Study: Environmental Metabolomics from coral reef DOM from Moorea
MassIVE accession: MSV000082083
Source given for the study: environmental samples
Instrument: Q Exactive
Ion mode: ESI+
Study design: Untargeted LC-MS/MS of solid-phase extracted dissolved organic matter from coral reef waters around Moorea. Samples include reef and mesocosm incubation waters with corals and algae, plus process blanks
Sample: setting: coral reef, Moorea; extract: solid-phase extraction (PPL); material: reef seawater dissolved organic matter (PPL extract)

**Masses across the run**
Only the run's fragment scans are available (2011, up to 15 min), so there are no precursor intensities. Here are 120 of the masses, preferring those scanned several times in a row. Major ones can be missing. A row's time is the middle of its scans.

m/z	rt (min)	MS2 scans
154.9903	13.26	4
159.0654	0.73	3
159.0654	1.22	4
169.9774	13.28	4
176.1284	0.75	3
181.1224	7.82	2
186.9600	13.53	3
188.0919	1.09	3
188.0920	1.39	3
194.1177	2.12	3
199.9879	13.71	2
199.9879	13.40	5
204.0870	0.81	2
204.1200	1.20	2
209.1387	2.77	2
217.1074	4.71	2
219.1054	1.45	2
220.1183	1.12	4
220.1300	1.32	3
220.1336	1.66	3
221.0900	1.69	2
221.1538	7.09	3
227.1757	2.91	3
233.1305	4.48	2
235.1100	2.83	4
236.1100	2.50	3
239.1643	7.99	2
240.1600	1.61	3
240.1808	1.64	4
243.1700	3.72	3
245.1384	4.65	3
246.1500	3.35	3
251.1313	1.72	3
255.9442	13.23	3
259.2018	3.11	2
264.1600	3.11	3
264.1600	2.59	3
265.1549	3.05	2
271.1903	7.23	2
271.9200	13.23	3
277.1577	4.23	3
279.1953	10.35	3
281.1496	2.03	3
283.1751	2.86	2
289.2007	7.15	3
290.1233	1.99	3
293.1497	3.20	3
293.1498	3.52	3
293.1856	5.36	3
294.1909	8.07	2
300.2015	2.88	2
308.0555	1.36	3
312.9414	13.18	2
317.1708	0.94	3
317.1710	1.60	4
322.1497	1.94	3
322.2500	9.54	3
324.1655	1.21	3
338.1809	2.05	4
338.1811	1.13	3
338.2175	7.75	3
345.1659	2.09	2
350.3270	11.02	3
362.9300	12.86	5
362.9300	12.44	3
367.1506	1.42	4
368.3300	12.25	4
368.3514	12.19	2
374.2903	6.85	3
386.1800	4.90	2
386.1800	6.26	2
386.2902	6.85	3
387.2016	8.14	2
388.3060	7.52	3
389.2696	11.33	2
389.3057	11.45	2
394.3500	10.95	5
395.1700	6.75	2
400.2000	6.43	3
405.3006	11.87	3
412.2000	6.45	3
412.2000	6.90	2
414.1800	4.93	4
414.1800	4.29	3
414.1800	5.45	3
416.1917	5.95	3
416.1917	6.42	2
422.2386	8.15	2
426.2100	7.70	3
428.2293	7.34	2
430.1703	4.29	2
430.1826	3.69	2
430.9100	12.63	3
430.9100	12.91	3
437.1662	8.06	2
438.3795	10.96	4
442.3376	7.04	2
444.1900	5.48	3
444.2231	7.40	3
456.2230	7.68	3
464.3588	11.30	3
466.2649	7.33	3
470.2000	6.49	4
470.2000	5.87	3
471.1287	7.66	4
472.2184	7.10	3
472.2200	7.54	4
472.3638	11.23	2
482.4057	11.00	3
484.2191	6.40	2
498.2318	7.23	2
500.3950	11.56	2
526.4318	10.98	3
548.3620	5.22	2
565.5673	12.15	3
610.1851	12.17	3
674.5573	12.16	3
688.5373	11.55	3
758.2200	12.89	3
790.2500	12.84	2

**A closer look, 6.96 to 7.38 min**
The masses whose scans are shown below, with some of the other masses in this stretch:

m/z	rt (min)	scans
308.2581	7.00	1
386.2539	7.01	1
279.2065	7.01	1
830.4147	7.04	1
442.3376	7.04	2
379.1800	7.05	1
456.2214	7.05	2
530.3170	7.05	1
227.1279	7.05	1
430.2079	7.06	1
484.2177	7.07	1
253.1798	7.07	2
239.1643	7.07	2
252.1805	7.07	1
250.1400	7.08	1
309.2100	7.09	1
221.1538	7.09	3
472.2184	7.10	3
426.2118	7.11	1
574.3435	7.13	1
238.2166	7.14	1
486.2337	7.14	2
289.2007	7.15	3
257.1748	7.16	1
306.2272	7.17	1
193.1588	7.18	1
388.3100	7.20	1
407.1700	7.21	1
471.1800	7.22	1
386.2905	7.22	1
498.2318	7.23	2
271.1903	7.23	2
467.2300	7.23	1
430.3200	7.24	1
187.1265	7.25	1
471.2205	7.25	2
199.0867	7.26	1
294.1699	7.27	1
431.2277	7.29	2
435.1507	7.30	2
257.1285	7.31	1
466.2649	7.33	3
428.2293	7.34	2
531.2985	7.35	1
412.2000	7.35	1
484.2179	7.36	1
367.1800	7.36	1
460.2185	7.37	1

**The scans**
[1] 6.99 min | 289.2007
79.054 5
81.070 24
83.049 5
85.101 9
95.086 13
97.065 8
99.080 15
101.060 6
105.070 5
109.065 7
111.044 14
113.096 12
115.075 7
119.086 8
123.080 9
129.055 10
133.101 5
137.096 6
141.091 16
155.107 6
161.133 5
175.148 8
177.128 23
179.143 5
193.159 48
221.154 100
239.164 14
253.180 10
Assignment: Likely formula C15H28O5 ([M+H]+, ion C15H29O5+). (p = 1.00).
Assigned peaks:
- 79.054 C6H7+
- 81.070 C6H9+
- 83.049 C5H7O+
- 85.101 C6H13+
- 95.086 C7H11+
- 97.065 C6H9O+
- 99.080 C6H11O+
- 101.060 C5H9O2+
- 105.070 C8H9+
- 109.065 C7H9O+
- 111.044 C6H7O2+
- 113.096 C7H13O+
- 115.075 C6H11O2+
- 119.086 C9H11+
- 123.080 C8H11O+
- 129.055 C6H9O3+
- 133.101 C10H13+
- 137.096 C9H13O+
- 141.091 C8H13O2+
- 155.107 C9H15O2+
- 161.133 C12H17+
- 175.148 C13H19+
- 177.128 C12H17O+
- 179.143 C12H19O+
- 193.159 C13H21O+
- 221.154 C14H21O2+
- 239.164 C14H23O3+
- 253.180 C15H25O3+ (2 H2O lost)

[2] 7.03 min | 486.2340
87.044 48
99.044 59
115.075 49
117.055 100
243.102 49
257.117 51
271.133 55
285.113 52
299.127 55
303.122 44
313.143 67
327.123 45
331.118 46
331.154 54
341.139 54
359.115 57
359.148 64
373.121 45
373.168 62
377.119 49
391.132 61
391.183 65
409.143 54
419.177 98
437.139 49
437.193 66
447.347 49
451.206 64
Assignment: Ion formula C23H36NO10+; adduct and structure open. Much of the strong signal is not assigned to this ion.

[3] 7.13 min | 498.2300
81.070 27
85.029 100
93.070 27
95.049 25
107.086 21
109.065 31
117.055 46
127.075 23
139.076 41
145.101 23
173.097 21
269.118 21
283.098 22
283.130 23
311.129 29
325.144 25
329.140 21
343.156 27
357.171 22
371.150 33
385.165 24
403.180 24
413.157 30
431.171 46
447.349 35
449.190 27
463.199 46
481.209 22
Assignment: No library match. No formula scored well. Fragments with one fitting formula: 145.101 C11H13+, 139.076 C8H11O2+, 127.075 C7H11O2+, 117.055 C5H9O3+, 109.065 C7H9O+, 107.086 C8H11+, 95.049 C6H7O+, 93.070 C7H9+, 85.029 C4H5O2+, 81.070 C6H9+.

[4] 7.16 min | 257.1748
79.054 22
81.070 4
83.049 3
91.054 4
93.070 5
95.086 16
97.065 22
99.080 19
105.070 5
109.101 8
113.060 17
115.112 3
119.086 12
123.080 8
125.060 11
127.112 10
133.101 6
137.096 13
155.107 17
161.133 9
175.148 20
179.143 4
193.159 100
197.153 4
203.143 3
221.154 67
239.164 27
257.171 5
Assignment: Ion formula C14H25O4+; adduct and structure open. (p = 1.00).
Assigned peaks:
- 79.054 C6H7+
- 81.070 C6H9+
- 93.070 C7H9+
- 95.086 C7H11+
- 97.065 C6H9O+
- 99.080 C6H11O+
- 105.070 C8H9+
- 109.101 C8H13+
- 113.060 C6H9O2+
- 119.086 C9H11+
- 123.080 C8H11O+
- 125.060 C7H9O2+
- 127.112 C8H15O+
- 133.101 C10H13+
- 137.096 C9H13O+
- 155.107 C9H15O2+
- 161.133 C12H17+
- 175.148 C13H19+
- 193.159 C13H21O+ (CH2O2 + H2O lost)
- 197.153 C12H21O2+ (C2H4O2 lost)
- 221.154 C14H21O2+ (2 H2O lost)
- 239.164 C14H23O3+ (H2O lost)

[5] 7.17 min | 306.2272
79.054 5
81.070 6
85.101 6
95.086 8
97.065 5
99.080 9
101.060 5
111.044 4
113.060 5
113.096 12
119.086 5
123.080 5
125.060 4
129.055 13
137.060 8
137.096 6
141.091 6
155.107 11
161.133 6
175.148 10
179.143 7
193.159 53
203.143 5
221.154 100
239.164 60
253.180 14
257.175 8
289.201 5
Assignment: Comes out with scan 1, and together they fit one molecule, C15H28O5, as [M+H]+ there and [M+NH4]+ here. The ion is then C15H32NO5+.
Assigned peaks:
- 79.054 C6H7+
- 81.070 C6H9+
- 85.101 C6H13+
- 95.086 C7H11+
- 97.065 C6H9O+
- 99.080 C6H11O+
- 101.060 C5H9O2+
- 111.044 C6H7O2+
- 113.060 C6H9O2+
- 113.096 C7H13O+
- 119.086 C9H11+
- 123.080 C8H11O+
- 125.060 C7H9O2+
- 129.055 C6H9O3+
- 137.060 C8H9O2+
- 137.096 C9H13O+
- 141.091 C8H13O2+
- 155.107 C9H15O2+
- 161.133 C12H17+
- 175.148 C13H19+
- 179.143 C12H19O+
- 193.159 C13H21O+
- 203.143 C14H19O+
- 221.154 C14H21O2+
- 239.164 C14H23O3+
- 253.180 C15H25O3+ (2 H2O + NH3 lost)
- 257.175 C14H25O4+
- 289.201 C15H29O5+ (NH3 lost)

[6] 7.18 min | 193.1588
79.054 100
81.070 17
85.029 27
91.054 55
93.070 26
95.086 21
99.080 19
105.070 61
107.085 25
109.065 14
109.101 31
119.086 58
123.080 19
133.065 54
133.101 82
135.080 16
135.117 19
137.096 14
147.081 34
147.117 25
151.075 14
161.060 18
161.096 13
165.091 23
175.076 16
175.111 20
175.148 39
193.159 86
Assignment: Ion formula C13H21O+; adduct and structure open. (p = 1.00).
Assigned peaks:
- 79.054 C6H7+
- 81.070 C6H9+
- 91.054 C7H7+
- 93.070 C7H9+
- 95.086 C7H11+ (C6H10O lost)
- 99.080 C6H11O+ (C7H10 lost)
- 105.070 C8H9+ (C5H12O lost)
- 107.085 C8H11+ (C5H10O lost)
- 109.065 C7H9O+ (C6H12 lost)
- 109.101 C8H13+ (C5H8O lost)
- 119.086 C9H11+ (C4H10O lost)
- 123.080 C8H11O+ (C5H10 lost)
- 133.101 C10H13+ (C3H8O lost)
- 135.080 C9H11O+ (C4H10 lost)
- 135.117 C10H15+ (C3H6O lost)
- 137.096 C9H13O+ (C4H8 lost)
- 147.117 C11H15+ (C2H6O lost)
- 175.148 C13H19+ (H2O lost)
- 193.159 precursor

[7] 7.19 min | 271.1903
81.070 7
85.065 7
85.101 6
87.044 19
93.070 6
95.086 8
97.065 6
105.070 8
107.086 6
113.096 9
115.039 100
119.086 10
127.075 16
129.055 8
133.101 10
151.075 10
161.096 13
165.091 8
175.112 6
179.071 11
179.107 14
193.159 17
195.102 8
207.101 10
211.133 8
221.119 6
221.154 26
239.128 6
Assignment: Elutes with scan 1, and the two masses fit one molecule, C15H28O5, as [M+H]+ there and [M+H-H2O]+ here. The ion is then C15H27O4+.
Assigned peaks:
- 81.070 C6H9+
- 85.065 C5H9O+
- 85.101 C6H13+
- 87.044 C4H7O2+
- 93.070 C7H9+
- 95.086 C7H11+
- 97.065 C6H9O+
- 105.070 C8H9+
- 107.086 C8H11+
- 113.096 C7H13O+
- 115.039 C5H7O3+
- 119.086 C9H11+
- 127.075 C7H11O2+
- 129.055 C6H9O3+
- 133.101 C10H13+
- 175.112 C12H15O+
- 193.159 C13H21O+ (C2H6O3 lost)
- 211.133 C12H19O3+ (C3H8O lost)
- 221.154 C14H21O2+

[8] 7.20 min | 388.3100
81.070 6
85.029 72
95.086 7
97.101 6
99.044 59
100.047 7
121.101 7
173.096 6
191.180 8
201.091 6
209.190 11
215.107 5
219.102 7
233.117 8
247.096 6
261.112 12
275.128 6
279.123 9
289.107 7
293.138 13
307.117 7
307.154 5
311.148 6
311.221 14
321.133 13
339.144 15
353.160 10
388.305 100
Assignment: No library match. No formula scored well. Fragments with one fitting formula: 121.101 C9H13+, 99.044 C5H7O2+, 97.101 C7H13+, 95.086 C7H11+, 85.029 C4H5O2+, 81.070 C6H9+.

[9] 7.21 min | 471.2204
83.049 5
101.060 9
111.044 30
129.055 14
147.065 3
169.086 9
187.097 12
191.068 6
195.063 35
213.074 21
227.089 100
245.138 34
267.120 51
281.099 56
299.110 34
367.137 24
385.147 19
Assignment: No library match. Tentative formulas, best first: C21H36NaO10+, score 0.35. Fragments with one fitting formula: 169.086 C9H13O3+, 129.055 C6H9O3+, 111.044 C6H7O2+, 101.060 C5H9O2+.

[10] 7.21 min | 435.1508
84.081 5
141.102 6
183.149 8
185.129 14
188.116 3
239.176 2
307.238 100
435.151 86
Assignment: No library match. No formula scored well. Fragments with one fitting formula: 141.102 C7H13N2O+, 84.081 C5H10N+.

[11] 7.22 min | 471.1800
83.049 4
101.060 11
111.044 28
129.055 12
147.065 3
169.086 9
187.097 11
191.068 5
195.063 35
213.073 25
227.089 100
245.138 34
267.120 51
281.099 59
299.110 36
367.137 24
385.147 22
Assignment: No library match. No formula scored well. Fragments with one fitting formula: 169.086 C9H13O3+, 129.055 C6H9O3+, 111.044 C6H7O2+, 101.060 C5H9O2+.

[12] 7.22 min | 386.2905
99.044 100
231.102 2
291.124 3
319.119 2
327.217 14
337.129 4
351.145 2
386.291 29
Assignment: Ion formula C21H40NO5+; adduct and structure open. This scan alone may not settle the call. (p = 0.95).
Assigned peaks:
- 99.044 C5H7O2+
- 327.217 C18H31O5+ (C3H9N lost)
- 386.291 precursor

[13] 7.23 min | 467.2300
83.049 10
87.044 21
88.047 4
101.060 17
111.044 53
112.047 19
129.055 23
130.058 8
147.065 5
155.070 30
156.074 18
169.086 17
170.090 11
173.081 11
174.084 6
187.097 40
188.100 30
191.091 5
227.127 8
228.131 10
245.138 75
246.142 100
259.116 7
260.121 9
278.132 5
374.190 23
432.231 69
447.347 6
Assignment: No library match. No formula scored well. Fragments with one fitting formula: 173.081 C8H13O4+, 169.086 C9H13O3+, 155.070 C8H11O3+, 129.055 C6H9O3+, 111.044 C6H7O2+, 101.060 C5H9O2+, 87.044 C4H7O2+, 83.049 C5H7O+.

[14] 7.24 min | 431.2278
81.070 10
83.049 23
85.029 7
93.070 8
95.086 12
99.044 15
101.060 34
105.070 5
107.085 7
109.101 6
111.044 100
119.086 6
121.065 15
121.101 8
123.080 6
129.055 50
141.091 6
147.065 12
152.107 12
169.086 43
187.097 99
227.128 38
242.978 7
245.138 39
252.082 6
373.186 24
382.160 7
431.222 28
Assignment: Likely formula C21H34O9 ([M+H]+, ion C21H35O9+). (p = 0.82).
Assigned peaks:
- 81.070 C6H9+
- 83.049 C5H7O+
- 85.029 C4H5O2+
- 93.070 C7H9+
- 95.086 C7H11+
- 99.044 C5H7O2+
- 101.060 C5H9O2+
- 105.070 C8H9+
- 107.085 C8H11+
- 109.101 C8H13+
- 111.044 C6H7O2+
- 119.086 C9H11+
- 121.065 C8H9O+
- 121.101 C9H13+
- 123.080 C8H11O+
- 129.055 C6H9O3+
- 141.091 C8H13O2+
- 147.065 C6H11O4+
- 169.086 C9H13O3+
- 187.097 C9H15O4+
- 227.128 C12H19O4+
- 245.138 C12H21O5+
- 373.186 C18H29O8+ (C3H6O lost)

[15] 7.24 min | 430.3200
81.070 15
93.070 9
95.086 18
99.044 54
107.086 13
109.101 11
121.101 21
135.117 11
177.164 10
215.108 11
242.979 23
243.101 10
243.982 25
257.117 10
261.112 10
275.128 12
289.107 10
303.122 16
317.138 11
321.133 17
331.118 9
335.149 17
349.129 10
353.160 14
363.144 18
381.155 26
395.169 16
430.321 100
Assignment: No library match. No formula scored well. Fragments with one fitting formula: 135.117 C10H15+, 121.101 C9H13+, 109.101 C8H13+, 107.086 C8H11+, 99.044 C5H7O2+, 95.086 C7H11+, 93.070 C7H9+, 81.070 C6H9+.

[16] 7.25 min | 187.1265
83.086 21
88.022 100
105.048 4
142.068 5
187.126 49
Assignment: [M+H]+ of C9H18N2S, probably 3-cyclohexyl-1,1-dimethylthiourea, CN(C)C(=S)NC1CCCCC1. (p = 0.76).
Candidates for C9H18N2S [M+H]+, with the chance of each:
- 0.76 3-cyclohexyl-1,1-dimethylthiourea, CN(C)C(=S)NC1CCCCC1
- 0.24 other
Assigned peaks:
- 83.086 C6H11+ (piece *C1CCCCC1)
- 88.022 C3H6NS+ (C6H13N lost)
- 142.068 C7H12NS+ (C2H7N lost)
- 187.126 precursor

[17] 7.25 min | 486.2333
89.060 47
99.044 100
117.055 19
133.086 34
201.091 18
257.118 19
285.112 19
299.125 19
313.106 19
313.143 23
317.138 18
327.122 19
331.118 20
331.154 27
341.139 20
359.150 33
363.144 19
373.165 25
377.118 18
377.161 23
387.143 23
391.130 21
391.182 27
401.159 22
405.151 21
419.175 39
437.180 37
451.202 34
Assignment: Likely formula C23H32O10 ([M+NH4]+, ion C23H36NO10+).

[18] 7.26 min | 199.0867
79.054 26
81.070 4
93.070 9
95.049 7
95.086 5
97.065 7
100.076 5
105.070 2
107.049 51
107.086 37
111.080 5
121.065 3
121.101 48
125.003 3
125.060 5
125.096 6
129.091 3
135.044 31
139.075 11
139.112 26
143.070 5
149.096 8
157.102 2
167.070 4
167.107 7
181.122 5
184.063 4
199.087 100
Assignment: Best ion formula, uncertain: C12H11N2O+.

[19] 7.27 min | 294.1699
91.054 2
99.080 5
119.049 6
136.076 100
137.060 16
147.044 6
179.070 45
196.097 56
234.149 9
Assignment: Ion formula C16H24NO4+; adduct and structure open. (p = 1.00).
Assigned peaks:
- 99.080 C6H11O+
- 119.049 C8H7O+
- 136.076 C8H10NO+
- 137.060 C8H9O2+
- 147.044 C9H7O2+
- 179.070 C10H11O3+
- 196.097 C10H14NO3+ (C6H10O lost)
- 234.149 C14H20NO2+ (C2H4O2 lost)

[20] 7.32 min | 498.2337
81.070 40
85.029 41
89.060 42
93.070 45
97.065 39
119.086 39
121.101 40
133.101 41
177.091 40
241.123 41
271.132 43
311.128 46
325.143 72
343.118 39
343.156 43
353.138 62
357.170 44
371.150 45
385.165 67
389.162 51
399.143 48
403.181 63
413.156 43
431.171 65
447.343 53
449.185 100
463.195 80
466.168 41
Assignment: Best ion formula, uncertain: C24H36NO10+. (p = 0.66).
Assigned peaks:
- 81.070 C6H9+
- 85.029 C4H5O2+
- 89.060 C4H9O2+
- 93.070 C7H9+
- 97.065 C6H9O+
- 119.086 C9H11+
- 121.101 C9H13+
- 133.101 C10H13+
- 177.091 C11H13O2+
- 241.123 C16H17O2+
- 271.132 C17H19O3+
- 353.138 C21H21O5+
- 357.170 C21H25O5+
- 371.150 C21H23O6+
- 385.165 C22H25O6+
- 399.143 C22H23O7+
- 431.171 C23H27O8+

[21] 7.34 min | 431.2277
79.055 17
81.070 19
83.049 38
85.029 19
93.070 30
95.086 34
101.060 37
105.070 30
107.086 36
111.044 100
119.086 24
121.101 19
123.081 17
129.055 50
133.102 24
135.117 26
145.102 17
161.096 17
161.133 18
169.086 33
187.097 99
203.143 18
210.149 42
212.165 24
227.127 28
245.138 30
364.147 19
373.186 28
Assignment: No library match. No formula scored well. Fragments with one fitting formula: 169.086 C9H13O3+, 161.133 C12H17+, 145.102 C11H13+, 135.117 C10H15+, 133.102 C10H13+, 129.055 C6H9O3+, 123.081 C8H11O+, 121.101 C9H13+, 119.086 C9H11+, 111.044 C6H7O2+, 107.086 C8H11+, 105.070 C8H9+, 101.060 C5H9O2+, 95.086 C7H11+, 93.070 C7H9+, 85.029 C4H5O2+, 83.049 C5H7O+, 81.070 C6H9+, 79.055 C6H7+.

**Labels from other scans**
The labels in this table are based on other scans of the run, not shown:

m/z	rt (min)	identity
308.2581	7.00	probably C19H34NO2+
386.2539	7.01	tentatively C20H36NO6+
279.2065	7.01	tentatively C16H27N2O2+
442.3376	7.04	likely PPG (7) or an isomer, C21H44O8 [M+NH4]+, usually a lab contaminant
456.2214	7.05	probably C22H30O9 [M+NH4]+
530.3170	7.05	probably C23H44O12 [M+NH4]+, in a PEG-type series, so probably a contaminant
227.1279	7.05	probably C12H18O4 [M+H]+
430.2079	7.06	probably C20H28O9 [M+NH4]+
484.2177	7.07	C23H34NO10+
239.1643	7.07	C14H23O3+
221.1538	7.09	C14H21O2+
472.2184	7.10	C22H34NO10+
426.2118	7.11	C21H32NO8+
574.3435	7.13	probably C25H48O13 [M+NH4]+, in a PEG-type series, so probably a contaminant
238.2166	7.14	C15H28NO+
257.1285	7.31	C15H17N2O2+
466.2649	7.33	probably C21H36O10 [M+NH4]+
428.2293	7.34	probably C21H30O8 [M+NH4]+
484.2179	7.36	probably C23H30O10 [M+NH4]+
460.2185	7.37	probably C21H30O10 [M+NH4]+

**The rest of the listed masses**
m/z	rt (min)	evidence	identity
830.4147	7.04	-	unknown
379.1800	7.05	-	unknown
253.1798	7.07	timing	probably [M+H-2H2O]+ of the molecule that gives 289.2007 (C15H28O5)
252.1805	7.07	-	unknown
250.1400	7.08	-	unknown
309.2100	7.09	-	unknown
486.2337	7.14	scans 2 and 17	probably C23H32O10 [M+NH4]+
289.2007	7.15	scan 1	probably C15H28O5 [M+H]+
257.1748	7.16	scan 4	C14H25O4+
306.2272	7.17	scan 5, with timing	probably [M+NH4]+ of the molecule that gives 289.2007 (C15H28O5)
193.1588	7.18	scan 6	C13H21O+
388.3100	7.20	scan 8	unknown
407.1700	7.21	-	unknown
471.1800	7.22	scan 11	unknown
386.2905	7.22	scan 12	probably C21H40NO5+
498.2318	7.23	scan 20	tentatively C24H36NO10+
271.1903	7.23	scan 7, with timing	probably [M+H-H2O]+ of the molecule that gives 289.2007 (C15H28O5)
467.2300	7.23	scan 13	unknown
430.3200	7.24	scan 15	unknown
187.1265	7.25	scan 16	likely 3-cyclohexyl-1,1-dimethylthiourea, C9H18N2S [M+H]+
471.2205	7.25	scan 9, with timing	probably [M+Na]+ of the molecule that gives 466.2649 (C21H36O10)
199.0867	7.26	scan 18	tentatively C12H11N2O+
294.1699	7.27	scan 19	C16H24NO4+
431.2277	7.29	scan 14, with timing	probably [M+H-H2O]+ of the molecule that gives 466.2649 (C21H36O10)
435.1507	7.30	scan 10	unknown
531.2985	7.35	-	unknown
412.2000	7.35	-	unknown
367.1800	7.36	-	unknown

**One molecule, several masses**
- At 7.15 min, 4 masses probably come from one molecule, C15H28O5: 289.2007 [M+H]+, 306.2272 [M+NH4]+, 271.1903 [M+H-H2O]+ and 253.1798 [M+H-2H2O]+.
- At 7.33 min, 3 masses probably come from one molecule, C21H36O10: 466.2649 [M+NH4]+, 471.2205 [M+Na]+ and 431.2277 [M+H-H2O]+.